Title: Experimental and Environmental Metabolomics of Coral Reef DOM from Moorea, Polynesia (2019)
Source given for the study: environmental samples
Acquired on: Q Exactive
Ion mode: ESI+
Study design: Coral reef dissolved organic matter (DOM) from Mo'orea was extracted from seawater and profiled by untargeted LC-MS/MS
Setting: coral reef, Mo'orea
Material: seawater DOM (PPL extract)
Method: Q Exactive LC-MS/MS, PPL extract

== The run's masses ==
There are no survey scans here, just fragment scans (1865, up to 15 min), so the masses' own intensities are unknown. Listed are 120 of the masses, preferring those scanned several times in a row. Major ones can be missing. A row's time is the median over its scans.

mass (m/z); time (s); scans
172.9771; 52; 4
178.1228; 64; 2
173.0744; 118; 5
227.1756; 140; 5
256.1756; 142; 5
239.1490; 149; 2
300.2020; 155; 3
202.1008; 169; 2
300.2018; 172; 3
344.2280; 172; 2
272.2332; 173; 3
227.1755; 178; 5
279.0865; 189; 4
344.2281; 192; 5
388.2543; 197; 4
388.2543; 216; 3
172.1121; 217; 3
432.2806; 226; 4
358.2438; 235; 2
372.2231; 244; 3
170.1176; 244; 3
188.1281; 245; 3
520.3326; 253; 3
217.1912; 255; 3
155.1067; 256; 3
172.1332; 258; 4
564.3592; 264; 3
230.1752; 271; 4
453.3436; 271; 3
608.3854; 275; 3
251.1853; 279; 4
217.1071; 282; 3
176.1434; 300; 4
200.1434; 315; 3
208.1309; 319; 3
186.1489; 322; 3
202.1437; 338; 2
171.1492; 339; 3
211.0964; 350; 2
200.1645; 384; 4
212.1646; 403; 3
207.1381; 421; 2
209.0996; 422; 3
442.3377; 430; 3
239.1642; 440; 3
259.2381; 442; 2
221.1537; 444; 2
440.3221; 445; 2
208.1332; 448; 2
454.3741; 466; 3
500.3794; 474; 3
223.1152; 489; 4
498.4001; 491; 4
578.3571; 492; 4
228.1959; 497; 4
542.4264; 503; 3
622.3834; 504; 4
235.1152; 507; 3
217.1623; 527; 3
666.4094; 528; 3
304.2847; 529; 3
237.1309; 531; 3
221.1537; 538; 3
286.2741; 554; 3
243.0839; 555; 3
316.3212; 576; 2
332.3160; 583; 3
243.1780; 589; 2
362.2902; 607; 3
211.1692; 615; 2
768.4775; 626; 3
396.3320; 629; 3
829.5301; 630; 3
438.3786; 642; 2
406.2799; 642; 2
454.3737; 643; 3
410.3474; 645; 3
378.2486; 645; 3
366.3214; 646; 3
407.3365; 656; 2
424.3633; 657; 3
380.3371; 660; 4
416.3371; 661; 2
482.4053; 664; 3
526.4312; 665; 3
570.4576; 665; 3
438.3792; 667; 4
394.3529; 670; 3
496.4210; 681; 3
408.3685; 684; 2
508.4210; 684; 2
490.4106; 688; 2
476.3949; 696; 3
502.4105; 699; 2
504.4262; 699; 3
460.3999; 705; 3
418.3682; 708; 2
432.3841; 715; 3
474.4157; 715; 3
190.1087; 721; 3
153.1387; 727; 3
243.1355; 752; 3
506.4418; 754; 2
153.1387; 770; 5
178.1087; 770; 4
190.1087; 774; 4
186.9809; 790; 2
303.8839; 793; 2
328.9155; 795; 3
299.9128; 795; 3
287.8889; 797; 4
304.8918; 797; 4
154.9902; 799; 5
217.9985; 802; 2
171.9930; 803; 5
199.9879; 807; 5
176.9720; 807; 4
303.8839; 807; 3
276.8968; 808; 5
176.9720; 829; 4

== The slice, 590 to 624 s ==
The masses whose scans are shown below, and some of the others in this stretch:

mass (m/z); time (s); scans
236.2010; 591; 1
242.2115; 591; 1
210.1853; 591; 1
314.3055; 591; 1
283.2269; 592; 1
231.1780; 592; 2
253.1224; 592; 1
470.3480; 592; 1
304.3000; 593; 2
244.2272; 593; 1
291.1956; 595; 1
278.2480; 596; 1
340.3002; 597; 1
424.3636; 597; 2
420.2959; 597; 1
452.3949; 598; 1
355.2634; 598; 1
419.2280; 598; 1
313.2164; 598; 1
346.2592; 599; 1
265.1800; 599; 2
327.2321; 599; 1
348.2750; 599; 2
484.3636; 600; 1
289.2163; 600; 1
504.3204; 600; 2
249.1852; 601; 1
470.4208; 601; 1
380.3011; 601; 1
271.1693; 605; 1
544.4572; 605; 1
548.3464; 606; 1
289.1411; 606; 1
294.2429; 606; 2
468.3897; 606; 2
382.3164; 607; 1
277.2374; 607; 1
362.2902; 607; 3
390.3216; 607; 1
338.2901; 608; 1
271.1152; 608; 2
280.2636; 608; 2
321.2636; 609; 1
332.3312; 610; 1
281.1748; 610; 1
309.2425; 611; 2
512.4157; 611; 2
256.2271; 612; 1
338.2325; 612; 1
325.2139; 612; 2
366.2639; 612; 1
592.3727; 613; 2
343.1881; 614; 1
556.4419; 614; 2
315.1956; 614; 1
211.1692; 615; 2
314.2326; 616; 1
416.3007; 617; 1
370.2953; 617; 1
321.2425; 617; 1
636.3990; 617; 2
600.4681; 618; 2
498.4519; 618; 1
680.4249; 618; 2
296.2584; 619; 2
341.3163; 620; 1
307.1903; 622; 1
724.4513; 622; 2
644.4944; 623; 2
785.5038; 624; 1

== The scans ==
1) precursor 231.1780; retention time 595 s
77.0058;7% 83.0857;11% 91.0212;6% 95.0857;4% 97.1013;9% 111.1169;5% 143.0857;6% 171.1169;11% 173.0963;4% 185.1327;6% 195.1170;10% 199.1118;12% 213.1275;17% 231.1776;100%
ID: Likely formula C13H26OS ([M+H]+, ion C13H27OS+). This scan alone may not settle the call.
Peak assignments:
  77.0058 C2H5OS+
  83.0857 C6H11+
  91.0212 C3H7OS+
  95.0857 C7H11+
  97.1013 C7H13+
  111.1169 C8H15+
  231.1776 precursor

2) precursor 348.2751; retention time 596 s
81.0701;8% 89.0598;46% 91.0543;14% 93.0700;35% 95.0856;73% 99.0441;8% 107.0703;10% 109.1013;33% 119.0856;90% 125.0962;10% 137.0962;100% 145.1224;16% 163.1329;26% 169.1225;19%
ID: Tentative composition C18H38NO5+. This ion alone may not settle the call.
Peak assignments:
  81.0701 C6H9+
  91.0543 C7H7+
  93.0700 C7H9+
  95.0856 C7H11+
  99.0441 C5H7O2+
  107.0703 C4H11O3+
  109.1013 C8H13+
  119.0856 C9H11+
  125.0962 C8H13O+
  137.0962 C9H13O+
  145.1224 C8H17O2+
  163.1329 C8H19O3+
  169.1225 C10H17O2+

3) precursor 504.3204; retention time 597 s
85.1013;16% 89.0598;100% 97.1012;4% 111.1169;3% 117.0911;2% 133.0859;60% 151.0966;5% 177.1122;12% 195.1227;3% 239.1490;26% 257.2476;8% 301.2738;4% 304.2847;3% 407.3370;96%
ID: [M+NH4]+ of C22H46O9S; probably C12-alkyl-5-ethoxy-sulfate, CCCCCCCCCCCCOCCOCCOCCOCCOCCOS(=O)(=O)O or a near isomer.
Peak assignments:
  85.1013 C6H13+
  89.0598 C4H9O2+
  97.1012 C7H13+
  133.0859 C6H13O3+
  151.0966 C6H15O4+
  177.1122 C8H17O4+
  239.1490 C10H23O6+
  257.2476 C16H33O2+
  407.3370 C22H47O6+ (H3NO3S lost)

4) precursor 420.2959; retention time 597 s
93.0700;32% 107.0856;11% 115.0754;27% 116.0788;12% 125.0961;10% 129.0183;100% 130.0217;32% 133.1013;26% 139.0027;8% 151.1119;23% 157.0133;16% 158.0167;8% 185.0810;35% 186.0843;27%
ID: Tentative composition C21H42NO7+. This ion alone may not settle the call.
Peak assignments:
  93.0700 C7H9+
  107.0856 C8H11+
  115.0754 C6H11O2+
  125.0961 C8H13O+
  129.0183 C5H5O4+
  133.1013 C10H13+
  151.1119 C10H15O+
  157.0133 C6H5O5+
  185.0810 C9H13O4+

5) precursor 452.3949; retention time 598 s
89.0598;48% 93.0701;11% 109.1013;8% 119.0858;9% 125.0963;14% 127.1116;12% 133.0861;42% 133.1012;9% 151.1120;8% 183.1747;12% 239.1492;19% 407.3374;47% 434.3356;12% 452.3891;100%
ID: Precursor loses C2H7N to 407.3374. Fragments with one fitting formula: 151.1120 C10H15O+, 133.1012 C10H13+, 133.0861 C6H13O3+, 127.1116 C8H15O+, 125.0963 C8H13O+, 119.0858 C9H11+, 109.1013 C8H13+, 93.0701 C7H9+, 89.0598 C4H9O2+. Often a marker: 133.0861 (polyethylene glycol unit), 89.0598 (polyethylene glycol unit); isomers are possible.

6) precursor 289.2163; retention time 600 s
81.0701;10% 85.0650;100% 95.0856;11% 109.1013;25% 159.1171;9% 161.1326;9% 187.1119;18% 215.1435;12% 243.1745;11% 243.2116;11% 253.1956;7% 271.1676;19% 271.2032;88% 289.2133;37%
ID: Composition C19H29O2+; not identified further.
Peak assignments:
  81.0701 C6H9+
  85.0650 C5H9O+
  95.0856 C7H11+
  109.1013 C8H13+
  159.1171 C12H15+
  161.1326 C12H17+
  187.1119 C13H15O+
  215.1435 C15H19O+ (C4H10O lost)
  243.1745 C17H23O+ (C2H6O lost)
  243.2116 C18H27+ (CH2O2 lost)
  253.1956 C19H25+ (2 H2O lost)
  289.2133 precursor

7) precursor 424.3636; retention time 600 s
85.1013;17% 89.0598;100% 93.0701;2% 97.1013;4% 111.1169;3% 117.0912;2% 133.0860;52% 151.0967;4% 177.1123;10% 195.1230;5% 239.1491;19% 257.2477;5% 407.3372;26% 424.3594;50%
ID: Precursor loses NH3 to 407.3372. Fragments with one fitting formula: 133.0860 C6H13O3+, 89.0598 C4H9O2+, 85.1013 C6H13+. Often a marker: 133.0860 (polyethylene glycol unit), 89.0598 (polyethylene glycol unit); isomers are possible.

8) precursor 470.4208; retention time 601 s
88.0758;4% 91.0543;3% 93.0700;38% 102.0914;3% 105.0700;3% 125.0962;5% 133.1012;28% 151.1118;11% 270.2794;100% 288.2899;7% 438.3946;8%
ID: Tentative composition C28H56NO4+.
Peak assignments:
  93.0700 C7H9+
  125.0962 C8H13O+
  133.1012 C10H13+
  151.1118 C10H15O+
  270.2794 C17H36NO+
  288.2899 C17H38NO2+
  438.3946 C27H52NO3+ (CH4O lost)

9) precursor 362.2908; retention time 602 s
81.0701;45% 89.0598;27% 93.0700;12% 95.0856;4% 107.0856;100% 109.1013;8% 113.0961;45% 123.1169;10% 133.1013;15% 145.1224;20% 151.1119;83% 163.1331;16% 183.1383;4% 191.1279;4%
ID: Tentative composition C19H40NO5+.
Peak assignments:
  81.0701 C6H9+
  93.0700 C7H9+
  95.0856 C7H11+
  107.0856 C8H11+
  109.1013 C8H13+
  113.0961 C7H13O+
  123.1169 C9H15+
  133.1013 C10H13+
  145.1224 C8H17O2+
  151.1119 C10H15O+
  163.1331 C8H19O3+
  183.1383 C11H19O2+

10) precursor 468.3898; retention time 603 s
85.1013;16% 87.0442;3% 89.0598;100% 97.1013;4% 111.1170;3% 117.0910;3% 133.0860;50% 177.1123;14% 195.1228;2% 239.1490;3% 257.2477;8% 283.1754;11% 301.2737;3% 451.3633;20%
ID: Likely formula C24H50O7 ([M+NH4]+, ion C24H54NO7+).
Peak assignments:
  85.1013 C6H13+
  97.1013 C7H13+
  257.2477 C16H33O2+
  283.1754 C12H27O7+
  451.3633 C24H51O7+ (NH3 lost)
Structure candidates for C24H50O7 [M+NH4]+, most likely first:
  0.38 Hexaethylene glycol monododecyl ether, CCCCCCCCCCCCOCCOCCOCCOCCOCCOCCO
  0.05 CCCCCCCCCCC(C)OCCOCCOCCOCCOCCOCCO (in silico)
  0.57 none of these

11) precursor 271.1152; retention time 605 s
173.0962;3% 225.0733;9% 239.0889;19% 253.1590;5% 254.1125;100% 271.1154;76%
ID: Tentative formulas, best first: C17H19OS+, score 0.83; C11H20NaO6+, score 0.10. Under C17H19OS+: fragment formulas: 239.0889 C16H15S+, 225.0733 C15H13S+. Precursor loses CH4O to 239.0889.

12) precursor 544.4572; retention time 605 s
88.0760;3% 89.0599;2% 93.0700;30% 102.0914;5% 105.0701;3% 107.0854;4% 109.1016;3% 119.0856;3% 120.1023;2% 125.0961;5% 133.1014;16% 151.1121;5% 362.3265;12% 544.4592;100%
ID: Tentative composition C31H62NO6+.
Peak assignments:
  88.0760 C4H10NO+
  93.0700 C7H9+
  102.0914 C5H12NO+
  105.0701 C8H9+
  107.0854 C8H11+
  109.1016 C8H13+
  119.0856 C9H11+
  120.1023 C5H14NO2+
  125.0961 C8H13O+
  133.1014 C10H13+
  151.1121 C10H15O+
  362.3265 C20H44NO4+
  544.4592 precursor

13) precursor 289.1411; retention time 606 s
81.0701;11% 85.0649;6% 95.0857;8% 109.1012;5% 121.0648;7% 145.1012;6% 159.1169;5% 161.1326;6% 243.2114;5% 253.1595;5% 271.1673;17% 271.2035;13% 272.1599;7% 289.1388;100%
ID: Fragments with one fitting formula: 161.1326 C12H17+, 159.1169 C12H15+, 145.1012 C11H13+, 121.0648 C8H9O+, 109.1012 C8H13+, 95.0857 C7H11+, 85.0649 C5H9O+, 81.0701 C6H9+.

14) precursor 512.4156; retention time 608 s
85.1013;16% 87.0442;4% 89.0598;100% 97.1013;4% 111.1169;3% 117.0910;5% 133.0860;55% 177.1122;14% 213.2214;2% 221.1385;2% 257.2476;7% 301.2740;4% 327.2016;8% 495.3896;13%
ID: [M+NH4]+ of C26H54O8; probably Dodecylheptaglycol, CCCCCCCCCCCCOCCOCCOCCOCCOCCOCCOCCO or a near isomer. Class: Organooxygen compounds.
Peak assignments:
  85.1013 C6H13+
  89.0598 C4H9O2+
  97.1013 C7H13+
  117.0910 C6H13O2+
  133.0860 C6H13O3+
  177.1122 C8H17O4+
  257.2476 C16H33O2+
  327.2016 C14H31O8+
  495.3896 C26H55O8+ (NH3 lost)

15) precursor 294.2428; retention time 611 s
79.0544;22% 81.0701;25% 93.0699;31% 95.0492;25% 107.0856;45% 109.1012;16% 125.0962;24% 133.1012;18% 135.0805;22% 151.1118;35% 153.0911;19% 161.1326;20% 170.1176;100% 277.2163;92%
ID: Composition C18H32NO2+; not identified further.
Peak assignments:
  79.0544 C6H7+
  81.0701 C6H9+
  93.0699 C7H9+
  95.0492 C6H7O+
  107.0856 C8H11+
  109.1012 C8H13+
  125.0962 C8H13O+
  133.1012 C10H13+
  135.0805 C9H11O+
  151.1118 C10H15O+
  153.0911 C9H13O2+
  161.1326 C12H17+
  170.1176 C9H16NO2+
  277.2163 C18H29O2+ (NH3 lost)

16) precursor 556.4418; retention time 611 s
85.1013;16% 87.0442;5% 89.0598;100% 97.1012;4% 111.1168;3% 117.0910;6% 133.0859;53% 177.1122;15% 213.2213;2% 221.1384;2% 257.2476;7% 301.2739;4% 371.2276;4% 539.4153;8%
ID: Composition C28H62NO9+; not identified further.
Peak assignments:
  85.1013 C6H13+
  87.0442 C4H7O2+
  89.0598 C4H9O2+
  97.1012 C7H13+
  117.0910 C6H13O2+
  133.0859 C6H13O3+
  177.1122 C8H17O4+
  257.2476 C16H33O2+
  301.2739 C18H37O3+
  371.2276 C16H35O9+
  539.4153 C28H59O9+ (NH3 lost)

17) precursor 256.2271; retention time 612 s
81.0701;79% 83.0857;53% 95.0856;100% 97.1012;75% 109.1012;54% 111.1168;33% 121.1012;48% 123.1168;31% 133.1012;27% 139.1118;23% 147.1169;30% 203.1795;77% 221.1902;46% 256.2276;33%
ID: Composition C15H30NO2+; not identified further.
Peak assignments:
  81.0701 C6H9+
  83.0857 C6H11+
  95.0856 C7H11+
  97.1012 C7H13+
  109.1012 C8H13+
  111.1168 C8H15+
  121.1012 C9H13+
  123.1168 C9H15+
  133.1012 C10H13+
  139.1118 C9H15O+
  203.1795 C15H23+ (2 H2O + NH3 lost)
  221.1902 C15H25O+ (H2O + NH3 lost)
  256.2276 precursor

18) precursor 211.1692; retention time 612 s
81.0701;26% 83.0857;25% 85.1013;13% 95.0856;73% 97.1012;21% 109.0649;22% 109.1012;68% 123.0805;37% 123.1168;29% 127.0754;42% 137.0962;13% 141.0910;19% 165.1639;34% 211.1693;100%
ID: Likely formula C13H22O2 ([M+H]+, ion C13H23O2+).
Peak assignments:
  81.0701 C6H9+
  83.0857 C6H11+
  85.1013 C6H13+
  95.0856 C7H11+
  97.1012 C7H13+
  109.0649 C7H9O+
  109.1012 C8H13+
  123.0805 C8H11O+ (C5H12O lost)
  123.1168 C9H15+ (C4H8O2 lost)
  127.0754 C7H11O2+ (C6H12 lost)
  137.0962 C9H13O+ (C4H10O lost)
  141.0910 C8H13O2+ (C5H10 lost)
  165.1639 C12H21+ (CH2O2 lost)
  211.1693 precursor

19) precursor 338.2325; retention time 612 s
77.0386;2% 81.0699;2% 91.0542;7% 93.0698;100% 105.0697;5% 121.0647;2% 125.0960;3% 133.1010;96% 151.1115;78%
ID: Composition C19H32NO4+; not identified further.
Peak assignments:
  91.0542 C7H7+
  93.0698 C7H9+
  105.0697 C8H9+
  133.1010 C10H13+
  151.1115 C10H15O+

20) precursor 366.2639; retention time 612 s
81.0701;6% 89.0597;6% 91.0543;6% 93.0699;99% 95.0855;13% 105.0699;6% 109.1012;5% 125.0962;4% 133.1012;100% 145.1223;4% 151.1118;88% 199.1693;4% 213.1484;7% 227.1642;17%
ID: Composition C21H36NO4+; not identified further.
Peak assignments:
  81.0701 C6H9+
  91.0543 C7H7+
  93.0699 C7H9+
  95.0855 C7H11+
  105.0699 C8H9+
  109.1012 C8H13+
  125.0962 C8H13O+
  133.1012 C10H13+
  151.1118 C10H15O+
  213.1484 C12H21O3+
  227.1642 C13H23O3+

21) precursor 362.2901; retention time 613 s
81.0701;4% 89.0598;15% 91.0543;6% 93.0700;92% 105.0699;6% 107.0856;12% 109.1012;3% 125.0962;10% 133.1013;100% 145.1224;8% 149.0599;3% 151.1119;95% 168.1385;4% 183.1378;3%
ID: Likely formula C19H36O5 ([M+NH4]+, ion C19H40NO5+).
Peak assignments:
  81.0701 C6H9+
  91.0543 C7H7+
  93.0700 C7H9+
  105.0699 C8H9+
  107.0856 C8H11+
  125.0962 C8H13O+
  133.1013 C10H13+
  145.1224 C8H17O2+
  151.1119 C10H15O+
  168.1385 C10H18NO+

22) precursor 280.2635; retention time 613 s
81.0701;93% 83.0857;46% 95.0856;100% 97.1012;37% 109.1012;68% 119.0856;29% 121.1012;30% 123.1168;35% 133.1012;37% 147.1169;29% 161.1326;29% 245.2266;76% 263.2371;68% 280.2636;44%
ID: Composition C18H34NO+; not identified further.
Peak assignments:
  81.0701 C6H9+
  83.0857 C6H11+
  95.0856 C7H11+
  97.1012 C7H13+
  109.1012 C8H13+
  119.0856 C9H11+
  121.1012 C9H13+
  123.1168 C9H15+
  133.1012 C10H13+
  147.1169 C11H15+
  245.2266 C18H29+ (H2O + NH3 lost)
  263.2371 C18H31O+ (NH3 lost)
  280.2636 precursor

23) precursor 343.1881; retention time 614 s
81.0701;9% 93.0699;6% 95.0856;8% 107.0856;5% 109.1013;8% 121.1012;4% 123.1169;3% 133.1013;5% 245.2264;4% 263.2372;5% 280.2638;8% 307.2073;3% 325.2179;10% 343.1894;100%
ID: Composition C19H28NaO4+; not identified further. This ion alone may not settle the call.
Peak assignments:
  81.0701 C6H9+
  93.0699 C7H9+
  95.0856 C7H11+
  107.0856 C8H11+
  109.1013 C8H13+
  121.1012 C9H13+
  123.1169 C9H15+
  133.1013 C10H13+
  343.1894 precursor

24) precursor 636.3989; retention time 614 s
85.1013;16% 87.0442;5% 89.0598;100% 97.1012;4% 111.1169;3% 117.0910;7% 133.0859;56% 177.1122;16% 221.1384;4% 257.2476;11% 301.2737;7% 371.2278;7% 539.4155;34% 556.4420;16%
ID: [M+NH4]+ of C28H58O12S; probably CCCCCCCCCCCCOCCOCCOCCOCCOCCOCCOCCOCCOS(=O)(=O)O or a near isomer. Class: Organic sulfuric acids and derivatives.
Peak assignments:
  85.1013 C6H13+
  87.0442 C4H7O2+
  89.0598 C4H9O2+
  97.1012 C7H13+
  117.0910 C6H13O2+
  133.0859 C6H13O3+
  177.1122 C8H17O4+
  221.1384 C10H21O5+
  257.2476 C16H33O2+
  301.2737 C18H37O3+
  371.2278 C16H35O9+
  539.4155 C28H59O9+ (H3NO3S lost)

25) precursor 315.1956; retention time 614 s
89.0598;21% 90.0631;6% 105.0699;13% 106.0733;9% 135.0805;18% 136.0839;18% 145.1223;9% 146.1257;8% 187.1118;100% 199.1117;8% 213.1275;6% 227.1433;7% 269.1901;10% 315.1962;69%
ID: Formula C20H26O3, ion [M+H]+. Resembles 1,4a-dimethyl-9-oxo-7-propan-2-yl-3,4,10,10a-tetrahydro-2H-phenanthrene-1-carboxylic acid (CC(C)c1ccc2c(c1)C(=O)CC1C(C)(C(=O)O)CCCC21C) but not peak for peak; possibly an isomer.
Peak assignments:
  187.1118 C13H15O+
  199.1117 C14H15O+
  213.1275 C15H17O+
  227.1433 C16H19O+ (C4H8O2 lost)
  269.1901 C19H25O+ (CH2O2 lost)
  315.1962 precursor

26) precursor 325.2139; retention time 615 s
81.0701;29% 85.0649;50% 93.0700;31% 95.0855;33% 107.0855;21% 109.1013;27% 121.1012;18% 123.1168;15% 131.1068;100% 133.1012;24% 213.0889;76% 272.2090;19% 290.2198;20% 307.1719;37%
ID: Tentative formulas, best first: C15H34O5P+, score 0.37. Fragments with one fitting formula: 133.1012 C10H13+, 131.1068 C7H15O2+, 123.1168 C9H15+, 121.1012 C9H13+, 109.1013 C8H13+, 107.0855 C8H11+, 95.0855 C7H11+, 93.0700 C7H9+, 85.0649 C5H9O+, 81.0701 C6H9+.

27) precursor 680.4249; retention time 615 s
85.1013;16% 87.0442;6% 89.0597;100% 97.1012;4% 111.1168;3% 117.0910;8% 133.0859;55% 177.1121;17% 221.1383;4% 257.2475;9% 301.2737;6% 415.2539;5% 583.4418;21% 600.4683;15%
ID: Tentatively CCCCCCCCCCCCOCCOCCOCCOCCOCCOCCOCCOCCOCCOS(=O)(=O)O or a related isomer (C30H62O13S, [M+NH4]+).
Peak assignments:
  85.1013 C6H13+
  87.0442 C4H7O2+
  89.0597 C4H9O2+
  97.1012 C7H13+
  117.0910 C6H13O2+
  133.0859 C6H13O3+
  177.1121 C8H17O4+
  257.2475 C16H33O2+
  301.2737 C18H37O3+
  415.2539 C18H39O10+
  583.4418 C30H63O10+ (H3NO3S lost)

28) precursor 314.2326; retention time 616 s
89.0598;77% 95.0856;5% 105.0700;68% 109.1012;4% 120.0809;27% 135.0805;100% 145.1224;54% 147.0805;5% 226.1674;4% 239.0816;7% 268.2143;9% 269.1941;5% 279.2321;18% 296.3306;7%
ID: Composition C17H32NO4+; not identified further.
Peak assignments:
  95.0856 C7H11+
  105.0700 C8H9+
  109.1012 C8H13+
  135.0805 C9H11O+
  145.1224 C8H17O2+
  147.0805 C10H11O+

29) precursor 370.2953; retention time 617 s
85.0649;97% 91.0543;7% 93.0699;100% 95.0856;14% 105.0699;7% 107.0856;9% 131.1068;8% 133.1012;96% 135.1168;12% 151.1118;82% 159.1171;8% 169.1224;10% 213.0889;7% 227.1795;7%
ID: Tentative composition C21H40NO4+.
Peak assignments:
  85.0649 C5H9O+
  91.0543 C7H7+
  93.0699 C7H9+
  95.0856 C7H11+
  105.0699 C8H9+
  107.0856 C8H11+
  131.1068 C7H15O2+
  133.1012 C10H13+
  135.1168 C10H15+
  151.1118 C10H15O+
  159.1171 C12H15+
  169.1224 C10H17O2+

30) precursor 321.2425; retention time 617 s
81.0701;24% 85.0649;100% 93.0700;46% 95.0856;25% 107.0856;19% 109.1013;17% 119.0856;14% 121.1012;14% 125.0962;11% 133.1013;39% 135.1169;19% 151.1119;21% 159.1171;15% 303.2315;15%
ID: Likely formula C20H32O3 ([M+H]+, ion C20H33O3+).
Peak assignments:
  81.0701 C6H9+
  85.0649 C5H9O+
  93.0700 C7H9+
  95.0856 C7H11+
  107.0856 C8H11+
  109.1013 C8H13+
  119.0856 C9H11+
  121.1012 C9H13+
  125.0962 C8H13O+
  133.1013 C10H13+
  135.1169 C10H15+
  151.1119 C10H15O+
  159.1171 C12H15+
  303.2315 C20H31O2+ (H2O lost)

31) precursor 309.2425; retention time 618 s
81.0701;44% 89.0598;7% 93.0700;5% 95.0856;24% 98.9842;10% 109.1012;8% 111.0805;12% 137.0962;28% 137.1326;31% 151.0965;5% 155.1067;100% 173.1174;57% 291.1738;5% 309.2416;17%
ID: Composition C19H33O3+; not identified further. Class: Prenol lipids.
Peak assignments:
  81.0701 C6H9+
  93.0700 C7H9+
  95.0856 C7H11+
  109.1012 C8H13+
  111.0805 C7H11O+
  137.0962 C9H13O+
  137.1326 C10H17+
  155.1067 C9H15O2+
  173.1174 C9H17O3+
  309.2416 precursor

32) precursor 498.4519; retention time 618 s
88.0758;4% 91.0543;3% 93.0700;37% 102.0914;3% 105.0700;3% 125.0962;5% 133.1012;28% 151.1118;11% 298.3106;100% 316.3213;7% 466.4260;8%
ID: Tentative composition C30H60NO4+.
Peak assignments:
  88.0758 C4H10NO+
  93.0700 C7H9+
  125.0962 C8H13O+
  133.1012 C10H13+
  151.1118 C10H15O+
  298.3106 C19H40NO+
  316.3213 C19H42NO2+
  466.4260 C29H56NO3+ (CH4O lost)

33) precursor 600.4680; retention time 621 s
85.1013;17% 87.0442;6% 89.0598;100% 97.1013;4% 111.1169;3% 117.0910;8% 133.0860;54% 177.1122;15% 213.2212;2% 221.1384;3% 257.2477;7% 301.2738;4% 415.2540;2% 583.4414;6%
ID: Composition C30H66NO10+; not identified further. Class: Organooxygen compounds.
Peak assignments:
  85.1013 C6H13+
  87.0442 C4H7O2+
  89.0598 C4H9O2+
  97.1013 C7H13+
  117.0910 C6H13O2+
  133.0860 C6H13O3+
  177.1122 C8H17O4+
  257.2477 C16H33O2+
  301.2738 C18H37O3+
  583.4414 C30H63O10+ (NH3 lost)

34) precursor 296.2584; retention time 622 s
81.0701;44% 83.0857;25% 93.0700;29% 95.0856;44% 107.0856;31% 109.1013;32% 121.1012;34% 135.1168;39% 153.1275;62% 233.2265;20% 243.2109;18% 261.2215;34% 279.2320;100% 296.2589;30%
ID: Composition C18H34NO2+; not identified further.
Peak assignments:
  81.0701 C6H9+
  83.0857 C6H11+
  93.0700 C7H9+
  95.0856 C7H11+
  107.0856 C8H11+
  109.1013 C8H13+
  121.1012 C9H13+
  135.1168 C10H15+
  153.1275 C10H17O+
  233.2265 C17H29+ (CH5NO2 lost)
  243.2109 C18H27+ (2 H2O + NH3 lost)
  261.2215 C18H29O+ (H2O + NH3 lost)
  279.2320 C18H31O2+ (NH3 lost)
  296.2589 precursor

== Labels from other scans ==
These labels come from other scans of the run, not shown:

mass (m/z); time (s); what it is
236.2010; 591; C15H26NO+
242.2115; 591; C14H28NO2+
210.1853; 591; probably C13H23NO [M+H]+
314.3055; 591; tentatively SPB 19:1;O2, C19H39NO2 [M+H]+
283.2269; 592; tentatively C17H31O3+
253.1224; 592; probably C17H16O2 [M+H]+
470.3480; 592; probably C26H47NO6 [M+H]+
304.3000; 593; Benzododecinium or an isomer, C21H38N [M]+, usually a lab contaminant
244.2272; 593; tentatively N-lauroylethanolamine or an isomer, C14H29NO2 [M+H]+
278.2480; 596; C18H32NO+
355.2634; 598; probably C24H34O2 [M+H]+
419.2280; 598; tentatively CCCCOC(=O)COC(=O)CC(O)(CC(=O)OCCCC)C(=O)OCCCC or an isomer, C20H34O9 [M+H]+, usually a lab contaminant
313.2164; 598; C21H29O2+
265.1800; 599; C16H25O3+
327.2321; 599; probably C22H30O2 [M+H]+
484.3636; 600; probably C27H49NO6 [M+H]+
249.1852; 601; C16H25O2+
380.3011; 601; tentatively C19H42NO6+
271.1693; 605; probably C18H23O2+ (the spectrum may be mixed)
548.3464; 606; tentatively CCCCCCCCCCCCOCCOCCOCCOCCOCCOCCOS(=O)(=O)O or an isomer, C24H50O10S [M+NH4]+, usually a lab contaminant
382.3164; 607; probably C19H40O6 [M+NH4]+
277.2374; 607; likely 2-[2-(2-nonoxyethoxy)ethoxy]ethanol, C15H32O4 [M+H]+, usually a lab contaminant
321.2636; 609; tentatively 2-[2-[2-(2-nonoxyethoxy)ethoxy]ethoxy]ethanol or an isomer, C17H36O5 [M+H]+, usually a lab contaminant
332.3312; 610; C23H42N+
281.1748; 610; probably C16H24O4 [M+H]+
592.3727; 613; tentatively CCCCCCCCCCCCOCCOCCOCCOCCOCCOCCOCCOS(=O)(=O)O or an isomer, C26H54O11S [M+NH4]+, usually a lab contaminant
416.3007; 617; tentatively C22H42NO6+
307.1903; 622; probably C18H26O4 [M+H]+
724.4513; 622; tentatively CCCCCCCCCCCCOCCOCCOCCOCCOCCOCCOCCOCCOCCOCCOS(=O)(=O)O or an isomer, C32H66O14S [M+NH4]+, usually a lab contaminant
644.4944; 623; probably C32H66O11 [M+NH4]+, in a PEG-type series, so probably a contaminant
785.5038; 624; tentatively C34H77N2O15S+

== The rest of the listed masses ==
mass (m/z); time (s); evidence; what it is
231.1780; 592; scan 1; probably C13H26OS [M+H]+
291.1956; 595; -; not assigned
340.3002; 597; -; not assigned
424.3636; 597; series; likely an ethoxylated polymer, one of a series with steps of C2H4O
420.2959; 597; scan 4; tentatively C21H42NO7+
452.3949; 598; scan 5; not assigned
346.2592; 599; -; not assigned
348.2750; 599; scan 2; tentatively C18H38NO5+
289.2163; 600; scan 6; C19H29O2+
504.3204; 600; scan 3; likely C12-alkyl-5-ethoxy-sulfate or an isomer, C22H46O9S [M+NH4]+, usually a lab contaminant
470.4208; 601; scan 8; tentatively C28H56NO4+
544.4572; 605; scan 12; tentatively C31H62NO6+
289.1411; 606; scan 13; not assigned
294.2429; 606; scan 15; C18H32NO2+
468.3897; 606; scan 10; probably C24H50O7 [M+NH4]+, in a PEG-type series, so probably a contaminant
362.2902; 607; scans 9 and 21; probably C19H36O5 [M+NH4]+
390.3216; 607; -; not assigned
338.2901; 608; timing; probably [M+NH4]+ of the molecule that gives 321.2636 (C17H36O5), usually a lab contaminant
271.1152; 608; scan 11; not assigned
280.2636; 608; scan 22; C18H34NO+
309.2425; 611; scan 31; C19H33O3+
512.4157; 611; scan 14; likely Dodecylheptaglycol or an isomer, C26H54O8 [M+NH4]+, usually a lab contaminant
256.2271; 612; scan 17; C15H30NO2+
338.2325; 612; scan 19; C19H32NO4+
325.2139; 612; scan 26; not assigned
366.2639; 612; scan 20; C21H36NO4+
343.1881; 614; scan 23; probably C19H28NaO4+
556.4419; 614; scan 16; C28H62NO9+, in a PEG-type series, so probably a contaminant
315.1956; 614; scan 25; tentatively 1,4a-dimethyl-9-oxo-7-propan-2-yl-3,4,10,10a-tetrahydro-2H-phenanthrene-1-carboxylic acid or an isomer, C20H26O3 [M+H]+
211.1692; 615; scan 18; probably C13H22O2 [M+H]+
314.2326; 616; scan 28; C17H32NO4+
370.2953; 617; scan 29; tentatively C21H40NO4+, in a PEG-type series, so probably a contaminant
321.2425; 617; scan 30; probably C20H32O3 [M+H]+
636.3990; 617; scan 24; likely CCCCCCCCCCCCOCCOCCOCCOCCOCCOCCOCCOCCOS(=O)(=O)O or an isomer, C28H58O12S [M+NH4]+, usually a lab contaminant
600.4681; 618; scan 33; C30H66NO10+, in a PEG-type series, so probably a contaminant
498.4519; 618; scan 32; tentatively C30H60NO4+
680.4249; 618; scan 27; tentatively CCCCCCCCCCCCOCCOCCOCCOCCOCCOCCOCCOCCOCCOS(=O)(=O)O or an isomer, C30H62O13S [M+NH4]+, usually a lab contaminant
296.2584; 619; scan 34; C18H34NO2+
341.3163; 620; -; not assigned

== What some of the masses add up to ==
- At 609 s, 2 masses probably come from one molecule, tentatively 2-[2-[2-(2-nonoxyethoxy)ethoxy]ethoxy]ethanol or an isomer (C17H36O5), usually a lab contaminant: 321.2636 [M+H]+ and 338.2901 [M+NH4]+.